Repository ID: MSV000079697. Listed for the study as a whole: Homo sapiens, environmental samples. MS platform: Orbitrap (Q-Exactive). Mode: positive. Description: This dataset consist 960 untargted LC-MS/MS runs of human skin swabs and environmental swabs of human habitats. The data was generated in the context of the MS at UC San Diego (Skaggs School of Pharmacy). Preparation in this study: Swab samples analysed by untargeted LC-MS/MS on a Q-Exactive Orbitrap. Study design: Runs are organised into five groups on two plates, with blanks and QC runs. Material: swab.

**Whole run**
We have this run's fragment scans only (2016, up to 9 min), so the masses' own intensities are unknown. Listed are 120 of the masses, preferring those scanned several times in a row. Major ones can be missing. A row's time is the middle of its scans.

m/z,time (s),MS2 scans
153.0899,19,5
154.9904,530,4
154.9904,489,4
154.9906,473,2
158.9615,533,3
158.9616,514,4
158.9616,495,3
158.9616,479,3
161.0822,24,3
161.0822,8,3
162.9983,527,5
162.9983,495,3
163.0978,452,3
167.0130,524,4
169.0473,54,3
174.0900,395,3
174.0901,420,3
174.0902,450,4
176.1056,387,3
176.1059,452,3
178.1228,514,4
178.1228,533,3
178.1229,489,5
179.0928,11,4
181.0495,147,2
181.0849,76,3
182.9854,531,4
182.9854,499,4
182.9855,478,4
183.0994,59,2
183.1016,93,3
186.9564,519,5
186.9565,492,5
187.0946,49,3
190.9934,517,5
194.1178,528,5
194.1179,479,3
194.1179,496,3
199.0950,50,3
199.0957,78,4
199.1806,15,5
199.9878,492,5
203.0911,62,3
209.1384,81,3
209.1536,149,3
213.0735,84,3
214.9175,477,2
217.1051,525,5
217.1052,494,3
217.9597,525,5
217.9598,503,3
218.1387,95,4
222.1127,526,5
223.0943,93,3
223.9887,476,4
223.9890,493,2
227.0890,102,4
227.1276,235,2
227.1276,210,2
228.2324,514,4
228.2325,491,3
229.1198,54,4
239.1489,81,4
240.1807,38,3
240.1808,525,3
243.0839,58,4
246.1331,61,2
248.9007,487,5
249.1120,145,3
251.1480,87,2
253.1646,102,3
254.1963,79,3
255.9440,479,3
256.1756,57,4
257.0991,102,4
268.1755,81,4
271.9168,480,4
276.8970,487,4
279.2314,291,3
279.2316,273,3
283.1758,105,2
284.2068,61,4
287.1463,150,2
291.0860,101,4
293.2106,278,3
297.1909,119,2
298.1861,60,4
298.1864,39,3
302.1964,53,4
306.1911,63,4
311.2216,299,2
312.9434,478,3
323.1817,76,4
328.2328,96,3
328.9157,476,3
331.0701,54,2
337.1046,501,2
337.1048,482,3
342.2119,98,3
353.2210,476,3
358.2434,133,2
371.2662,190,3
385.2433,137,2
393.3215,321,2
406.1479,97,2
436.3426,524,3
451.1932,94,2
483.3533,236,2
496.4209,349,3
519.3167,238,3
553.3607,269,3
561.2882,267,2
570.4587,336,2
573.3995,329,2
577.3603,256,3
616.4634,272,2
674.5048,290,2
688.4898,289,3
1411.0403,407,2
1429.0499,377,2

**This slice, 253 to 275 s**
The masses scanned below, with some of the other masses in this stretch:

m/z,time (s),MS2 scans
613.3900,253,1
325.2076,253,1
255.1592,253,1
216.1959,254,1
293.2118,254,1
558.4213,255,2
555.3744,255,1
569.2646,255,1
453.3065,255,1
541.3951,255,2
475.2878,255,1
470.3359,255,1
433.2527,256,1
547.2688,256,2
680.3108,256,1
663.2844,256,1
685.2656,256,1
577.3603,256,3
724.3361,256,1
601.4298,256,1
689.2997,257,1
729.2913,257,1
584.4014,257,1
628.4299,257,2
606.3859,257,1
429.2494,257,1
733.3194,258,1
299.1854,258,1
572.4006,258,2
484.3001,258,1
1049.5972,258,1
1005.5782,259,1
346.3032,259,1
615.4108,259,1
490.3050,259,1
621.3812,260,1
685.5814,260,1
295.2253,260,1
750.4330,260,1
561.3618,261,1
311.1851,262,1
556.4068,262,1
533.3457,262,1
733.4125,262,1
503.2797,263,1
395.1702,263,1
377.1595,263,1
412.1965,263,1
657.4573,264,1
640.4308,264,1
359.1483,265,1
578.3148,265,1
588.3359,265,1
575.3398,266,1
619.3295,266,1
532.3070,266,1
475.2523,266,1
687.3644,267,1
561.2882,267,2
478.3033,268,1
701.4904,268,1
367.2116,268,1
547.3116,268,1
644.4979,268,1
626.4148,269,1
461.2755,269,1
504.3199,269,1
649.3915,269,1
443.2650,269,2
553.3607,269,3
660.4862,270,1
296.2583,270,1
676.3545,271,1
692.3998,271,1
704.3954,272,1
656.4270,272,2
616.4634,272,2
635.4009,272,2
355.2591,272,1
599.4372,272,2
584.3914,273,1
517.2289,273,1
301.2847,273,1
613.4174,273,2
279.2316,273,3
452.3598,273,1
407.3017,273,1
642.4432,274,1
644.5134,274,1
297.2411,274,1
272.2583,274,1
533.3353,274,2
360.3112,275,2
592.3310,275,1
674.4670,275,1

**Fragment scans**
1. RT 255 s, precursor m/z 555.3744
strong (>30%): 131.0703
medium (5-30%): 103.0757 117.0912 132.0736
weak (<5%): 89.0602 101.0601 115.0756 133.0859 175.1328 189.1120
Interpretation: Tentative composition C27H55O11+.
Peak assignments: m/z 89.0602 C4H9O2+; m/z 103.0757 C5H11O2+; m/z 117.0912 C6H13O2+; m/z 175.1328 C9H19O3+

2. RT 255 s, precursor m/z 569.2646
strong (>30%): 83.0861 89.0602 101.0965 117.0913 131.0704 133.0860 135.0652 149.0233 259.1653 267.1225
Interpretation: Low-mass fragments fit 117.0913 C6H13O2+, 101.0965 C6H13O+, 89.0602 C4H9O2+, 83.0861 C6H11+. Possible markers: 89.0602 (polyethylene glycol unit).

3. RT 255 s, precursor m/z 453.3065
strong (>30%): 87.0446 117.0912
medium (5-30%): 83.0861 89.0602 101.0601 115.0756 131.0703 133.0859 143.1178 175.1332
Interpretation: Likely formula C22H44O9 ([M+H]+, ion C22H45O9+).
Peak assignments: m/z 83.0861 C6H11+; m/z 87.0446 C4H7O2+; m/z 89.0602 C4H9O2+; m/z 101.0601 C5H9O2+; m/z 115.0756 C6H11O2+; m/z 117.0912 C6H13O2+; m/z 175.1332 C9H19O3+

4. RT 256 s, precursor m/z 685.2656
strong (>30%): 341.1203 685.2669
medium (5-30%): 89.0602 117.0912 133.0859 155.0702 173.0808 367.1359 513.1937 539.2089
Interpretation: Likely formula C30H46O16 ([M+Na]+, ion C30H46NaO16+). Another ion of the same compound would help confirm this.
Peak assignments: m/z 89.0602 C4H9O2+; m/z 117.0912 C6H13O2+; m/z 155.0702 C8H11O3+; m/z 173.0808 C8H13O4+; m/z 341.1203 C14H22NaO8+; m/z 367.1359 C16H24NaO8+; m/z 513.1937 C22H34NaO12+; m/z 539.2089 C24H36NaO12+; m/z 685.2669 C30H46NaO16+ precursor

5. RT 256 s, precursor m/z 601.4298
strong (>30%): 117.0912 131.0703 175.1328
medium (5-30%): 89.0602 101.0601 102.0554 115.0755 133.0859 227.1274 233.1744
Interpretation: Low-mass fragments fit 117.0912 C6H13O2+, 115.0755 C6H11O2+, 102.0554 C4H8NO2+, 101.0601 C5H9O2+, 89.0602 C4H9O2+. Possible markers: 89.0602 (polyethylene glycol unit).

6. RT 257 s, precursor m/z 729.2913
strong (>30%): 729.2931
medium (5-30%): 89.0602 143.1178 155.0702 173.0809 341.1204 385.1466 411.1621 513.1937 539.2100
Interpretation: Likely formula C32H50O17 ([M+Na]+, ion C32H50NaO17+).
Peak assignments: m/z 89.0602 C4H9O2+; m/z 155.0702 C8H11O3+; m/z 173.0809 C8H13O4+; m/z 341.1204 C14H22NaO8+; m/z 385.1466 C16H26NaO9+; m/z 411.1621 C18H28NaO9+; m/z 513.1937 C22H34NaO12+; m/z 539.2100 C24H36NaO12+; m/z 729.2931 C32H50NaO17+ precursor

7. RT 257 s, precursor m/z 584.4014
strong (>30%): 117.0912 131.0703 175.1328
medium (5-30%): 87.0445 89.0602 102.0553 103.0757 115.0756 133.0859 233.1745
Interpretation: Candidate ion formulas, none certain: C28H58NO11+ 0.54. If C28H58NO11+: assigned product ions: 233.1745 C12H25O4+, 175.1328 C9H19O3+, 117.0912 C6H13O2+, 115.0756 C6H11O2+, 103.0757 C5H11O2+, 89.0602 C4H9O2+, 87.0445 C4H7O2+.

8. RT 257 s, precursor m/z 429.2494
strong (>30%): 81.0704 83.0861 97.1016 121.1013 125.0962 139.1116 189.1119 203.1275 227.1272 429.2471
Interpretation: Ion formula C22H37O8+; adduct and structure open.
Peak assignments: m/z 81.0704 C6H9+; m/z 83.0861 C6H11+; m/z 97.1016 C7H13+; m/z 121.1013 C9H13+; m/z 125.0962 C8H13O+; m/z 139.1116 C9H15O+; m/z 189.1119 C9H17O4+; m/z 203.1275 C10H19O4+; m/z 429.2471 C22H37O8+ precursor

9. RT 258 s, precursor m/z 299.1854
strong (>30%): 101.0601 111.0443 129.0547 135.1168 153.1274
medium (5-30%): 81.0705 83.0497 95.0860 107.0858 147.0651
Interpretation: Ion formula C16H27O5+; adduct and structure open.
Peak assignments: m/z 81.0705 C6H9+; m/z 83.0497 C5H7O+; m/z 95.0860 C7H11+; m/z 101.0601 C5H9O2+; m/z 107.0858 C8H11+; m/z 111.0443 C6H7O2+; m/z 129.0547 C6H9O3+; m/z 135.1168 C10H15+; m/z 147.0651 C6H11O4+; m/z 153.1274 C10H17O+

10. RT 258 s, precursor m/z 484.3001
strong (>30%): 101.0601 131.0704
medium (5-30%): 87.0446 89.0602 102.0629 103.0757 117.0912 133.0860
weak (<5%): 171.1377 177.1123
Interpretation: Low-mass fragments fit 117.0912 C6H13O2+, 103.0757 C5H11O2+, 101.0601 C5H9O2+, 89.0602 C4H9O2+, 87.0446 C4H7O2+. Possible markers: 89.0602 (polyethylene glycol unit).

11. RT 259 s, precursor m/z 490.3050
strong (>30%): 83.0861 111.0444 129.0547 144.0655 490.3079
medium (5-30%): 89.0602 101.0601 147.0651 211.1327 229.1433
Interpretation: Low-mass fragments fit 144.0655 C6H10NO3+, 129.0547 C6H9O3+, 111.0444 C6H7O2+, 101.0601 C5H9O2+, 89.0602 C4H9O2+, 83.0861 C6H11+. Possible markers: 89.0602 (polyethylene glycol unit).

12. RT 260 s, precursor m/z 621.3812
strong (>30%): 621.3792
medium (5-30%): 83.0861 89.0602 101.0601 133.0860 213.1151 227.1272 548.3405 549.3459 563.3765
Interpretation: Low-mass fragments fit 101.0601 C5H9O2+, 89.0602 C4H9O2+, 83.0861 C6H11+. Possible markers: 89.0602 (polyethylene glycol unit).

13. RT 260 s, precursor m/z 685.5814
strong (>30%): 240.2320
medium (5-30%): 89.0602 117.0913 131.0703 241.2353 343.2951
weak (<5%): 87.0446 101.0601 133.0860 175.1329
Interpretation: Ion formula C38H77N4O6+; adduct and structure open.
Peak assignments: m/z 117.0913 C6H13O2+; m/z 240.2320 C15H30NO+; m/z 343.2951 C19H39N2O3+

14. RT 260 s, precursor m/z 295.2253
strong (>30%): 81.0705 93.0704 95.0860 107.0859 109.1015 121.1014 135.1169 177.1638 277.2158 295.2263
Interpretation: Ion formula C18H31O3+; adduct and structure open.
Peak assignments: m/z 81.0705 C6H9+; m/z 93.0704 C7H9+; m/z 95.0860 C7H11+; m/z 107.0859 C8H11+; m/z 109.1015 C8H13+; m/z 121.1014 C9H13+; m/z 135.1169 C10H15+; m/z 177.1638 C13H21+; m/z 277.2158 C18H29O2+ loss of H2O; m/z 295.2263 C18H31O3+ precursor

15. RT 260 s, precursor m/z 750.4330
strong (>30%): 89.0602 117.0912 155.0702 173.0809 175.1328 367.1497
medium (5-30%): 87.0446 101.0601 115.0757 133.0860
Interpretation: Low-mass fragments fit 117.0912 C6H13O2+, 115.0757 C6H11O2+, 101.0601 C5H9O2+, 89.0602 C4H9O2+, 87.0446 C4H7O2+. Possible markers: 89.0602 (polyethylene glycol unit).

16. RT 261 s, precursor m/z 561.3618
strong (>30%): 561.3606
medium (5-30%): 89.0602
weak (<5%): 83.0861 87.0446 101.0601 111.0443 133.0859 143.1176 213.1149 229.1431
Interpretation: Likely formula C27H54O10 ([M+Na]+, ion C27H54NaO10+). Another ion of the same compound would help confirm this.
Peak assignments: m/z 83.0861 C6H11+; m/z 87.0446 C4H7O2+; m/z 89.0602 C4H9O2+; m/z 101.0601 C5H9O2+; m/z 111.0443 C6H7O2+; m/z 229.1431 C12H21O4+; m/z 561.3606 C27H54NaO10+ precursor

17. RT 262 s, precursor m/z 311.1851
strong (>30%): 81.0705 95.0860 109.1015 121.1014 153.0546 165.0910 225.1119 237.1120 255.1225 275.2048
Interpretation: Ion formula C17H27O5+; adduct and structure open.
Peak assignments: m/z 81.0705 C6H9+; m/z 95.0860 C7H11+; m/z 109.1015 C8H13+; m/z 121.1014 C9H13+; m/z 153.0546 C8H9O3+; m/z 165.0910 C10H13O2+; m/z 225.1119 C12H17O4+ loss of C5H10O; m/z 237.1120 C13H17O4+ loss of C4H10O; m/z 255.1225 C13H19O5+ loss of C4H8

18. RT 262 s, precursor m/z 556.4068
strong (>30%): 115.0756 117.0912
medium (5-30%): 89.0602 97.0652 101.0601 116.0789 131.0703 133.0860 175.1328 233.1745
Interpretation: Comes out with scan 16, and together they fit one molecule, C27H54O10, as [M+Na]+ there and [M+NH4]+ here. So this ion is probably C27H58NO10+.
Peak assignments: m/z 89.0602 C4H9O2+; m/z 97.0652 C6H9O+; m/z 101.0601 C5H9O2+; m/z 115.0756 C6H11O2+; m/z 117.0912 C6H13O2+; m/z 175.1328 C9H19O3+; m/z 233.1745 C12H25O4+

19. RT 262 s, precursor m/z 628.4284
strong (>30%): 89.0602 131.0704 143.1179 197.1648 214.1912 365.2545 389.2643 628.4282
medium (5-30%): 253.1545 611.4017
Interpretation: Precursor loses NH3 to 611.4017. Low-mass fragments fit 89.0602 C4H9O2+. Possible markers: 89.0602 (polyethylene glycol unit).

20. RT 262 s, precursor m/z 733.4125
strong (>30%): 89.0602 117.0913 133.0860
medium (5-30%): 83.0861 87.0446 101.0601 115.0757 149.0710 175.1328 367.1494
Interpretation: Low-mass fragments fit 117.0913 C6H13O2+, 115.0757 C6H11O2+, 101.0601 C5H9O2+, 89.0602 C4H9O2+, 87.0446 C4H7O2+, 83.0861 C6H11+. Possible markers: 89.0602 (polyethylene glycol unit). Candidate ion formulas, none certain: C35H61N2O14+ 0.16.

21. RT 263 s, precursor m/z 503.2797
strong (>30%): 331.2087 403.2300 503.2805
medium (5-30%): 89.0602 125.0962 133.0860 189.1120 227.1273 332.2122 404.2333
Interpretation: Low-mass fragments fit 125.0962 C8H13O+, 89.0602 C4H9O2+. Possible markers: 89.0602 (polyethylene glycol unit).

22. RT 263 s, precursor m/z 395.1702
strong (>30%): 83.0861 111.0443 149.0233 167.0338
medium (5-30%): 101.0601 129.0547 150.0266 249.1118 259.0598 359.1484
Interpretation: Ion formula C20H27O8+; adduct and structure open.
Peak assignments: m/z 83.0861 C6H11+; m/z 101.0601 C5H9O2+; m/z 111.0443 C6H7O2+; m/z 129.0547 C6H9O3+; m/z 149.0233 C8H5O3+; m/z 167.0338 C8H7O4+; m/z 249.1118 C14H17O4+; m/z 359.1484 C20H23O6+ loss of 2 H2O

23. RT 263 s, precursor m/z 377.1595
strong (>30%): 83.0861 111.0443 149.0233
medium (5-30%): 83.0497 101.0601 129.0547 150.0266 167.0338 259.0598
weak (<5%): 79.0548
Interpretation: Ion formula C20H25O7+; adduct and structure open. Another ion of the same compound would help confirm this.
Peak assignments: m/z 79.0548 C6H7+; m/z 83.0497 C5H7O+; m/z 83.0861 C6H11+; m/z 101.0601 C5H9O2+; m/z 111.0443 C6H7O2+; m/z 129.0547 C6H9O3+; m/z 149.0233 C8H5O3+; m/z 167.0338 C8H7O4+; m/z 259.0598 C14H11O5+

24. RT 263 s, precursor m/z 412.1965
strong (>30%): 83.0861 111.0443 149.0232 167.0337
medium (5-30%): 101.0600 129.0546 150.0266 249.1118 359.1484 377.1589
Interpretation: Likely formula C20H26O8 ([M+NH4]+, ion C20H30NO8+).
Peak assignments: m/z 83.0861 C6H11+; m/z 101.0600 C5H9O2+; m/z 111.0443 C6H7O2+; m/z 129.0546 C6H9O3+; m/z 149.0232 C8H5O3+; m/z 167.0337 C8H7O4+; m/z 249.1118 C14H17O4+; m/z 359.1484 C20H23O6+ loss of 2 H2O + NH3; m/z 377.1589 C20H25O7+ loss of H2O + NH3

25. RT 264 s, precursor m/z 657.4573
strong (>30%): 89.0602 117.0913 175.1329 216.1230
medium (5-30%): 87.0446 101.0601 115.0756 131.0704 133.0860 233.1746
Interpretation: Tentative composition C34H66NaO10+. This spectrum alone may not be enough to confirm it.
Chance of each structure for C34H66O10 [M+Na]+: CCCCCCCCCCCCCCCCCC(=O)OCCOCCOCCOCCOCCOCCOCCOC(C)=O (0.41); something else (0.59)
Peak assignments: m/z 87.0446 C4H7O2+; m/z 101.0601 C5H9O2+; m/z 115.0756 C6H11O2+; m/z 117.0913 C6H13O2+; m/z 175.1329 C9H19O3+; m/z 233.1746 C12H25O4+

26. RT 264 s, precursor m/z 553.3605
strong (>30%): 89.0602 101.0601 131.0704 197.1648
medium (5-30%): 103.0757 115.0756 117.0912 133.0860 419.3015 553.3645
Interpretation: Low-mass fragments fit 117.0912 C6H13O2+, 115.0756 C6H11O2+, 103.0757 C5H11O2+, 101.0601 C5H9O2+, 89.0602 C4H9O2+. Possible markers: 89.0602 (polyethylene glycol unit). Candidate ion formulas, none certain: C26H54N2O8P+ 0.50.

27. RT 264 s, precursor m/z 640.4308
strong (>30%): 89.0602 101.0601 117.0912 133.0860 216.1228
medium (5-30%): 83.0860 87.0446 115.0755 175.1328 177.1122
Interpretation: Low-mass fragments fit 117.0912 C6H13O2+, 115.0755 C6H11O2+, 101.0601 C5H9O2+, 89.0602 C4H9O2+, 87.0446 C4H7O2+, 83.0860 C6H11+. Possible markers: 89.0602 (polyethylene glycol unit).

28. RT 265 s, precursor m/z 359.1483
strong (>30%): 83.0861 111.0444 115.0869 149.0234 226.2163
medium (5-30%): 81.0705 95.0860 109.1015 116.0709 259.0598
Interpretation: Elutes with scan 24, and the two masses fit one molecule, C20H26O8, as [M+NH4]+ there and [M+H-2H2O]+ here. So this ion is probably C20H23O6+.
Peak assignments: m/z 81.0705 C6H9+; m/z 83.0861 C6H11+; m/z 95.0860 C7H11+; m/z 109.1015 C8H13+; m/z 111.0444 C6H7O2+; m/z 149.0234 C8H5O3+; m/z 259.0598 C14H11O5+

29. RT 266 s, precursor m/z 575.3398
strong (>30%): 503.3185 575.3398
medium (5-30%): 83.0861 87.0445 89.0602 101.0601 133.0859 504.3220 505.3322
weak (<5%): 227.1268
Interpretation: Low-mass fragments fit 101.0601 C5H9O2+, 89.0602 C4H9O2+, 87.0445 C4H7O2+, 83.0861 C6H11+. Possible markers: 89.0602 (polyethylene glycol unit).

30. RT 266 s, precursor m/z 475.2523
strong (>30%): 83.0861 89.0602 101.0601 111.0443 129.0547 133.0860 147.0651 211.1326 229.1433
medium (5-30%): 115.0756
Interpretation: Low-mass fragments fit 129.0547 C6H9O3+, 115.0756 C6H11O2+, 111.0443 C6H7O2+, 101.0601 C5H9O2+, 89.0602 C4H9O2+, 83.0861 C6H11+. Possible markers: 89.0602 (polyethylene glycol unit).

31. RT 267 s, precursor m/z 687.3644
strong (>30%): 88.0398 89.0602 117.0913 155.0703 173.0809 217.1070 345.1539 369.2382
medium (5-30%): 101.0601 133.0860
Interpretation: Low-mass fragments fit 117.0913 C6H13O2+, 101.0601 C5H9O2+, 89.0602 C4H9O2+, 88.0398 C3H6NO2+. Possible markers: 89.0602 (polyethylene glycol unit). Candidate ion formulas, none certain: C40H51N2O8+ 0.11.

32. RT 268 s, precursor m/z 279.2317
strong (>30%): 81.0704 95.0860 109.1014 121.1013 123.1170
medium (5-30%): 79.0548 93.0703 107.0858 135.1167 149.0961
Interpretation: [M+H]+ of FA 18:3, C18H30O2; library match, given at the level the spectrum supports.
Peak assignments: m/z 79.0548 C6H7+; m/z 81.0704 C6H9+; m/z 93.0703 C7H9+; m/z 95.0860 C7H11+; m/z 107.0858 C8H11+; m/z 109.1014 C8H13+; m/z 121.1013 C9H13+; m/z 123.1170 C9H15+; m/z 135.1167 C10H15+; m/z 149.0961 C10H13O+

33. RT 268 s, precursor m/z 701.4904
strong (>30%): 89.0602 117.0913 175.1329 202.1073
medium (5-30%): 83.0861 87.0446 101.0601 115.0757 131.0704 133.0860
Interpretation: Low-mass fragments fit 117.0913 C6H13O2+, 115.0757 C6H11O2+, 101.0601 C5H9O2+, 89.0602 C4H9O2+, 87.0446 C4H7O2+, 83.0861 C6H11+. Possible markers: 89.0602 (polyethylene glycol unit).

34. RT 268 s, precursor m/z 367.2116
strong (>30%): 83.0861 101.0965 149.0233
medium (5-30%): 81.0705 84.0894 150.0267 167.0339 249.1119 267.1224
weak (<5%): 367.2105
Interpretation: Likely formula C20H30O6 ([M+H]+, ion C20H31O6+).
Chance of each structure for C20H30O6 [M+H]+: bis(6-hydroxyhexyl) benzene-1,3-dicarboxylate, O=C(OCCCCCCO)c1cccc(C(=O)OCCCCCCO)c1 (0.14); bis(6-hydroxyhexyl) benzene-1,4-dicarboxylate, O=C(OCCCCCCO)c1ccc(C(=O)OCCCCCCO)cc1 (0.07); something else (0.79)
Peak assignments: m/z 81.0705 C6H9+; m/z 83.0861 C6H11+; m/z 101.0965 C6H13O+; m/z 149.0233 C8H5O3+; m/z 167.0339 C8H7O4+; m/z 249.1119 C14H17O4+; m/z 267.1224 C14H19O5+; m/z 367.2105 C20H31O6+ precursor

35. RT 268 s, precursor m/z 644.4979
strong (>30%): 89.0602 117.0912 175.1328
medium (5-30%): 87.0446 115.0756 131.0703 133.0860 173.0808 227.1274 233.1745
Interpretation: Low-mass fragments fit 117.0912 C6H13O2+, 115.0756 C6H11O2+, 89.0602 C4H9O2+, 87.0446 C4H7O2+. Possible markers: 89.0602 (polyethylene glycol unit).

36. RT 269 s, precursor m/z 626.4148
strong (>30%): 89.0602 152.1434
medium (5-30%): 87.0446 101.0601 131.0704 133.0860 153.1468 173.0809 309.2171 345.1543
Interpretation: Low-mass fragments fit 152.1434 C10H18N+, 101.0601 C5H9O2+, 89.0602 C4H9O2+, 87.0446 C4H7O2+. Possible markers: 89.0602 (polyethylene glycol unit).

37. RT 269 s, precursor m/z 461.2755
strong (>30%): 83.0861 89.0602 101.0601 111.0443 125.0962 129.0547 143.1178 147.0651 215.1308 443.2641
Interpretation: Likely formula C23H40O9 ([M+H]+, ion C23H41O9+).
Peak assignments: m/z 83.0861 C6H11+; m/z 89.0602 C4H9O2+; m/z 101.0601 C5H9O2+; m/z 111.0443 C6H7O2+; m/z 125.0962 C8H13O+; m/z 129.0547 C6H9O3+; m/z 147.0651 C6H11O4+; m/z 443.2641 C23H39O8+ loss of H2O

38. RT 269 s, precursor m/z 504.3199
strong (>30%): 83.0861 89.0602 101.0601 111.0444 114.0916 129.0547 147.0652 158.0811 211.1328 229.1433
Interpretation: Low-mass fragments fit 129.0547 C6H9O3+, 114.0916 C6H12NO+, 111.0444 C6H7O2+, 101.0601 C5H9O2+, 89.0602 C4H9O2+, 83.0861 C6H11+. Possible markers: 89.0602 (polyethylene glycol unit).

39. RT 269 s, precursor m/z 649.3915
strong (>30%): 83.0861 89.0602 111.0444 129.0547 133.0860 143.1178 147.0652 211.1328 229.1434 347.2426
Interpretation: Low-mass fragments fit 129.0547 C6H9O3+, 111.0444 C6H7O2+, 89.0602 C4H9O2+, 83.0861 C6H11+. Possible markers: 89.0602 (polyethylene glycol unit).

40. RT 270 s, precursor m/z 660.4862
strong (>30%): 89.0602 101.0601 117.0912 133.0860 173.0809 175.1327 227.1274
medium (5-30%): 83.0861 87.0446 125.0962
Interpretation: Likely formula C32H66O12 ([M+NH4]+, ion C32H70NO12+). A better scan would help confirm this.
Chance of each structure for C32H66O12 [M+NH4]+: CC(O)COC(C)COC(C)COC(C)COC(C)COC(C)COC(C)COC(C)COC(C)COC(C)COCCO (in silico) (0.06); CC(CO)OCC(C)OCC(C)OCC(C)OCC(C)OCC(C)OCC(C)OCC(C)OCC(C)OCC(C)OCCO (in silico) (0.04); CCOCC(O)COC(C)COC(C)COC(C)COC(C)COC(C)COC(C)COC(C)COC(C)COC(C)CO (0.03); something else (0.87)
Peak assignments: m/z 83.0861 C6H11+; m/z 87.0446 C4H7O2+; m/z 89.0602 C4H9O2+; m/z 101.0601 C5H9O2+; m/z 117.0912 C6H13O2+; m/z 125.0962 C8H13O+; m/z 173.0809 C8H13O4+; m/z 175.1327 C9H19O3+; m/z 227.1274 C12H19O4+

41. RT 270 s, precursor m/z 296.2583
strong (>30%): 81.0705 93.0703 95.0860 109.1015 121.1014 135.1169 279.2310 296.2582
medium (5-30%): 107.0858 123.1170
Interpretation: Comes out with scan 32, and the two masses fit one molecule, C18H30O2, as [M+H]+ there and [M+NH4]+ here. The ion is then C18H34NO2+.
Peak assignments: m/z 81.0705 C6H9+; m/z 93.0703 C7H9+; m/z 95.0860 C7H11+; m/z 107.0858 C8H11+; m/z 109.1015 C8H13+; m/z 121.1014 C9H13+; m/z 123.1170 C9H15+; m/z 135.1169 C10H15+; m/z 296.2582 C18H34NO2+ precursor

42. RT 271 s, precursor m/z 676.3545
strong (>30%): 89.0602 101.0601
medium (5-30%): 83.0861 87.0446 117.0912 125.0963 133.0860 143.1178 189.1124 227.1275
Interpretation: Low-mass fragments fit 125.0963 C8H13O+, 117.0912 C6H13O2+, 101.0601 C5H9O2+, 89.0602 C4H9O2+, 87.0446 C4H7O2+, 83.0861 C6H11+. Possible markers: 89.0602 (polyethylene glycol unit).

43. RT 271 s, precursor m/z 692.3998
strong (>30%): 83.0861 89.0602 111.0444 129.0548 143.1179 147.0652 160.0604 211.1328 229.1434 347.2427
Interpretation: Low-mass fragments fit 129.0548 C6H9O3+, 111.0444 C6H7O2+, 89.0602 C4H9O2+, 83.0861 C6H11+. Possible markers: 89.0602 (polyethylene glycol unit).

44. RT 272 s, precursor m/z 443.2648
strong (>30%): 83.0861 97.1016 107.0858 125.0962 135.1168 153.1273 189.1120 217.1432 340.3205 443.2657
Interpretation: Elutes with scan 37, and together they fit one molecule, C23H40O9, as [M+H]+ there and [M+H-H2O]+ here. That would make the ion C23H39O8+.
Peak assignments: m/z 83.0861 C6H11+; m/z 97.1016 C7H13+; m/z 107.0858 C8H11+; m/z 125.0962 C8H13O+; m/z 135.1168 C10H15+; m/z 153.1273 C10H17O+; m/z 189.1120 C9H17O4+; m/z 217.1432 C11H21O4+; m/z 443.2657 C23H39O8+ precursor

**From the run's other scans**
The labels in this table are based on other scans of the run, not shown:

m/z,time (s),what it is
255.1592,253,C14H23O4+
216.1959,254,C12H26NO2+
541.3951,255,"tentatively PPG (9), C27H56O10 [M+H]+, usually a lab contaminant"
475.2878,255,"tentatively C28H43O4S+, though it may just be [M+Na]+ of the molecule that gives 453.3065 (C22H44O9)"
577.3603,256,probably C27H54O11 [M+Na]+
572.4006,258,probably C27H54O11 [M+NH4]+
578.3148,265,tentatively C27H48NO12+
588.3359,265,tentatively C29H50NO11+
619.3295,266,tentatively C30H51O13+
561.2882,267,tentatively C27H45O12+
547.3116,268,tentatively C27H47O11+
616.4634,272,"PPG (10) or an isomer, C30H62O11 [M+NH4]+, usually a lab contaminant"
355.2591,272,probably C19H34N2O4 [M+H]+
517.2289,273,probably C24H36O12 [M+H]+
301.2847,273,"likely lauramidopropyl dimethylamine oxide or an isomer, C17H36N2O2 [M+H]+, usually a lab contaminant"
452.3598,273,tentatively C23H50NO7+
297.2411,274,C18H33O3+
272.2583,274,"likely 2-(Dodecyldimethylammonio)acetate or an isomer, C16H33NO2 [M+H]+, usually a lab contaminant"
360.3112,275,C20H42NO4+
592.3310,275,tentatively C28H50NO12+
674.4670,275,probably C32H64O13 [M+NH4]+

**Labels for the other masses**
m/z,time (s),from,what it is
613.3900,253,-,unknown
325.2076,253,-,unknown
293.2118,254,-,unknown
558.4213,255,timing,"probably [M+NH4]+ of the molecule that gives 541.3951 (tentatively PPG (9)), usually a lab contaminant"
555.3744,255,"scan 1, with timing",probably [M+H]+ of the molecule that gives 572.4006 (C27H54O11)
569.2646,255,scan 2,unknown
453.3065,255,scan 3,probably C22H44O9 [M+H]+
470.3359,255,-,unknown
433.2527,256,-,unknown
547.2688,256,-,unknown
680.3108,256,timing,probably [M+NH4]+ of the molecule that gives 685.2656 (C30H46O16)
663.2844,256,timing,probably [M+H]+ of the molecule that gives 685.2656 (C30H46O16)
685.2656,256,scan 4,probably C30H46O16 [M+Na]+
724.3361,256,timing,probably [M+NH4]+ of the molecule that gives 729.2913 (C32H50O17)
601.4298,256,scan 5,unknown
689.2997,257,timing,probably [M+H-H2O]+ of the molecule that gives 729.2913 (C32H50O17)
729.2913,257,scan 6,probably C32H50O17 [M+Na]+
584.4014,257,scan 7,unknown
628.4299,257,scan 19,unknown
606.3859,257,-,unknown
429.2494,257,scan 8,C22H37O8+
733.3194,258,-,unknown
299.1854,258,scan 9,C16H27O5+
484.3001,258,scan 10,unknown
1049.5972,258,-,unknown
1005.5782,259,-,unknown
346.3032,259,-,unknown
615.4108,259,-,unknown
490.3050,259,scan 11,unknown
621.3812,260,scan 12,unknown
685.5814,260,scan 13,C38H77N4O6+
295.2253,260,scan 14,C18H31O3+
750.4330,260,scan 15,unknown
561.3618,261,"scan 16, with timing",probably [M+Na]+ of the molecule that gives 556.4068 (C27H54O10)
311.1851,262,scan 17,C17H27O5+
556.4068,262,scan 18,probably C27H54O10 [M+NH4]+
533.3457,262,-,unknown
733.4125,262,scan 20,unknown
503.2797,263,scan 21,unknown
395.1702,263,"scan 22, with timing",probably [M+H]+ of the molecule that gives 412.1965 (C20H26O8)
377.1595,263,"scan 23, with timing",probably [M+H-H2O]+ of the molecule that gives 412.1965 (C20H26O8)
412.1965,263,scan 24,probably C20H26O8 [M+NH4]+
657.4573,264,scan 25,tentatively C34H66NaO10+
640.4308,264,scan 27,unknown
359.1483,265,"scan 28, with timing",probably [M+H-2H2O]+ of the molecule that gives 412.1965 (C20H26O8)
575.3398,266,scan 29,unknown
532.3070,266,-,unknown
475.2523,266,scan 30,unknown
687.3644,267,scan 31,unknown
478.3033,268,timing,probably [M+NH4]+ of the molecule that gives 461.2755 (C23H40O9)
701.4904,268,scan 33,unknown
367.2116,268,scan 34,probably C20H30O6 [M+H]+
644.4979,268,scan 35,unknown
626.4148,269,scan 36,unknown
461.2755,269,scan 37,probably C23H40O9 [M+H]+
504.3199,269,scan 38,unknown
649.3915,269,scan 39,unknown
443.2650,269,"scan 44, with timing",probably [M+H-H2O]+ of the molecule that gives 461.2755 (C23H40O9)
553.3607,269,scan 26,unknown
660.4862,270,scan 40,probably C32H66O12 [M+NH4]+
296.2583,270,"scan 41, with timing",probably [M+NH4]+ of the molecule that gives 279.2316 (putatively FA 18:3)
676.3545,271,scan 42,unknown
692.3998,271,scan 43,unknown
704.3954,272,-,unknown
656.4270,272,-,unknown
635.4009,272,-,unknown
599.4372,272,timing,"probably [M+H]+ of the molecule that gives 616.4634 (PPG (10) or an isomer), usually a lab contaminant"
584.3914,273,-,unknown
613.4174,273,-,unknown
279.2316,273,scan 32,"putatively FA 18:3, C18H30O2 [M+H]+"
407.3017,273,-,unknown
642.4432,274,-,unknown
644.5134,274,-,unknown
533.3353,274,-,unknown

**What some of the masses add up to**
- At 255 s, 2 masses probably come from one molecule, tentatively PPG (9) (C27H56O10), usually a lab contaminant: 541.3951 [M+H]+ and 558.4213 [M+NH4]+.
- At 256 s, 3 masses probably come from one molecule, C30H46O16: 685.2656 [M+Na]+, 663.2844 [M+H]+ and 680.3108 [M+NH4]+.
- At 257 s, 3 masses probably come from one molecule, C32H50O17: 729.2913 [M+Na]+, 724.3361 [M+NH4]+ and 689.2997 [M+H-H2O]+.
- At 258 s, 2 masses probably come from one molecule, C27H54O11: 572.4006 [M+NH4]+ and 555.3744 [M+H]+.
- At 262 s, 2 masses probably come from one molecule, C27H54O10: 556.4068 [M+NH4]+ and 561.3618 [M+Na]+.
- At 263 s, 4 masses probably come from one molecule, C20H26O8: 412.1965 [M+NH4]+, 395.1702 [M+H]+, 377.1595 [M+H-H2O]+ and 359.1483 [M+H-2H2O]+.
- At 269 s, 3 masses probably come from one molecule, C23H40O9: 461.2755 [M+H]+, 478.3033 [M+NH4]+ and 443.2650 [M+H-H2O]+.
- At 272 s, 2 masses probably come from one molecule, PPG (10) or an isomer (C30H62O11), usually a lab contaminant: 616.4634 [M+NH4]+ and 599.4372 [M+H]+.
- At 273 s, 2 masses probably come from one molecule, putatively FA 18:3 (C18H30O2): 279.2316 [M+H]+ and 296.2583 [M+NH4]+.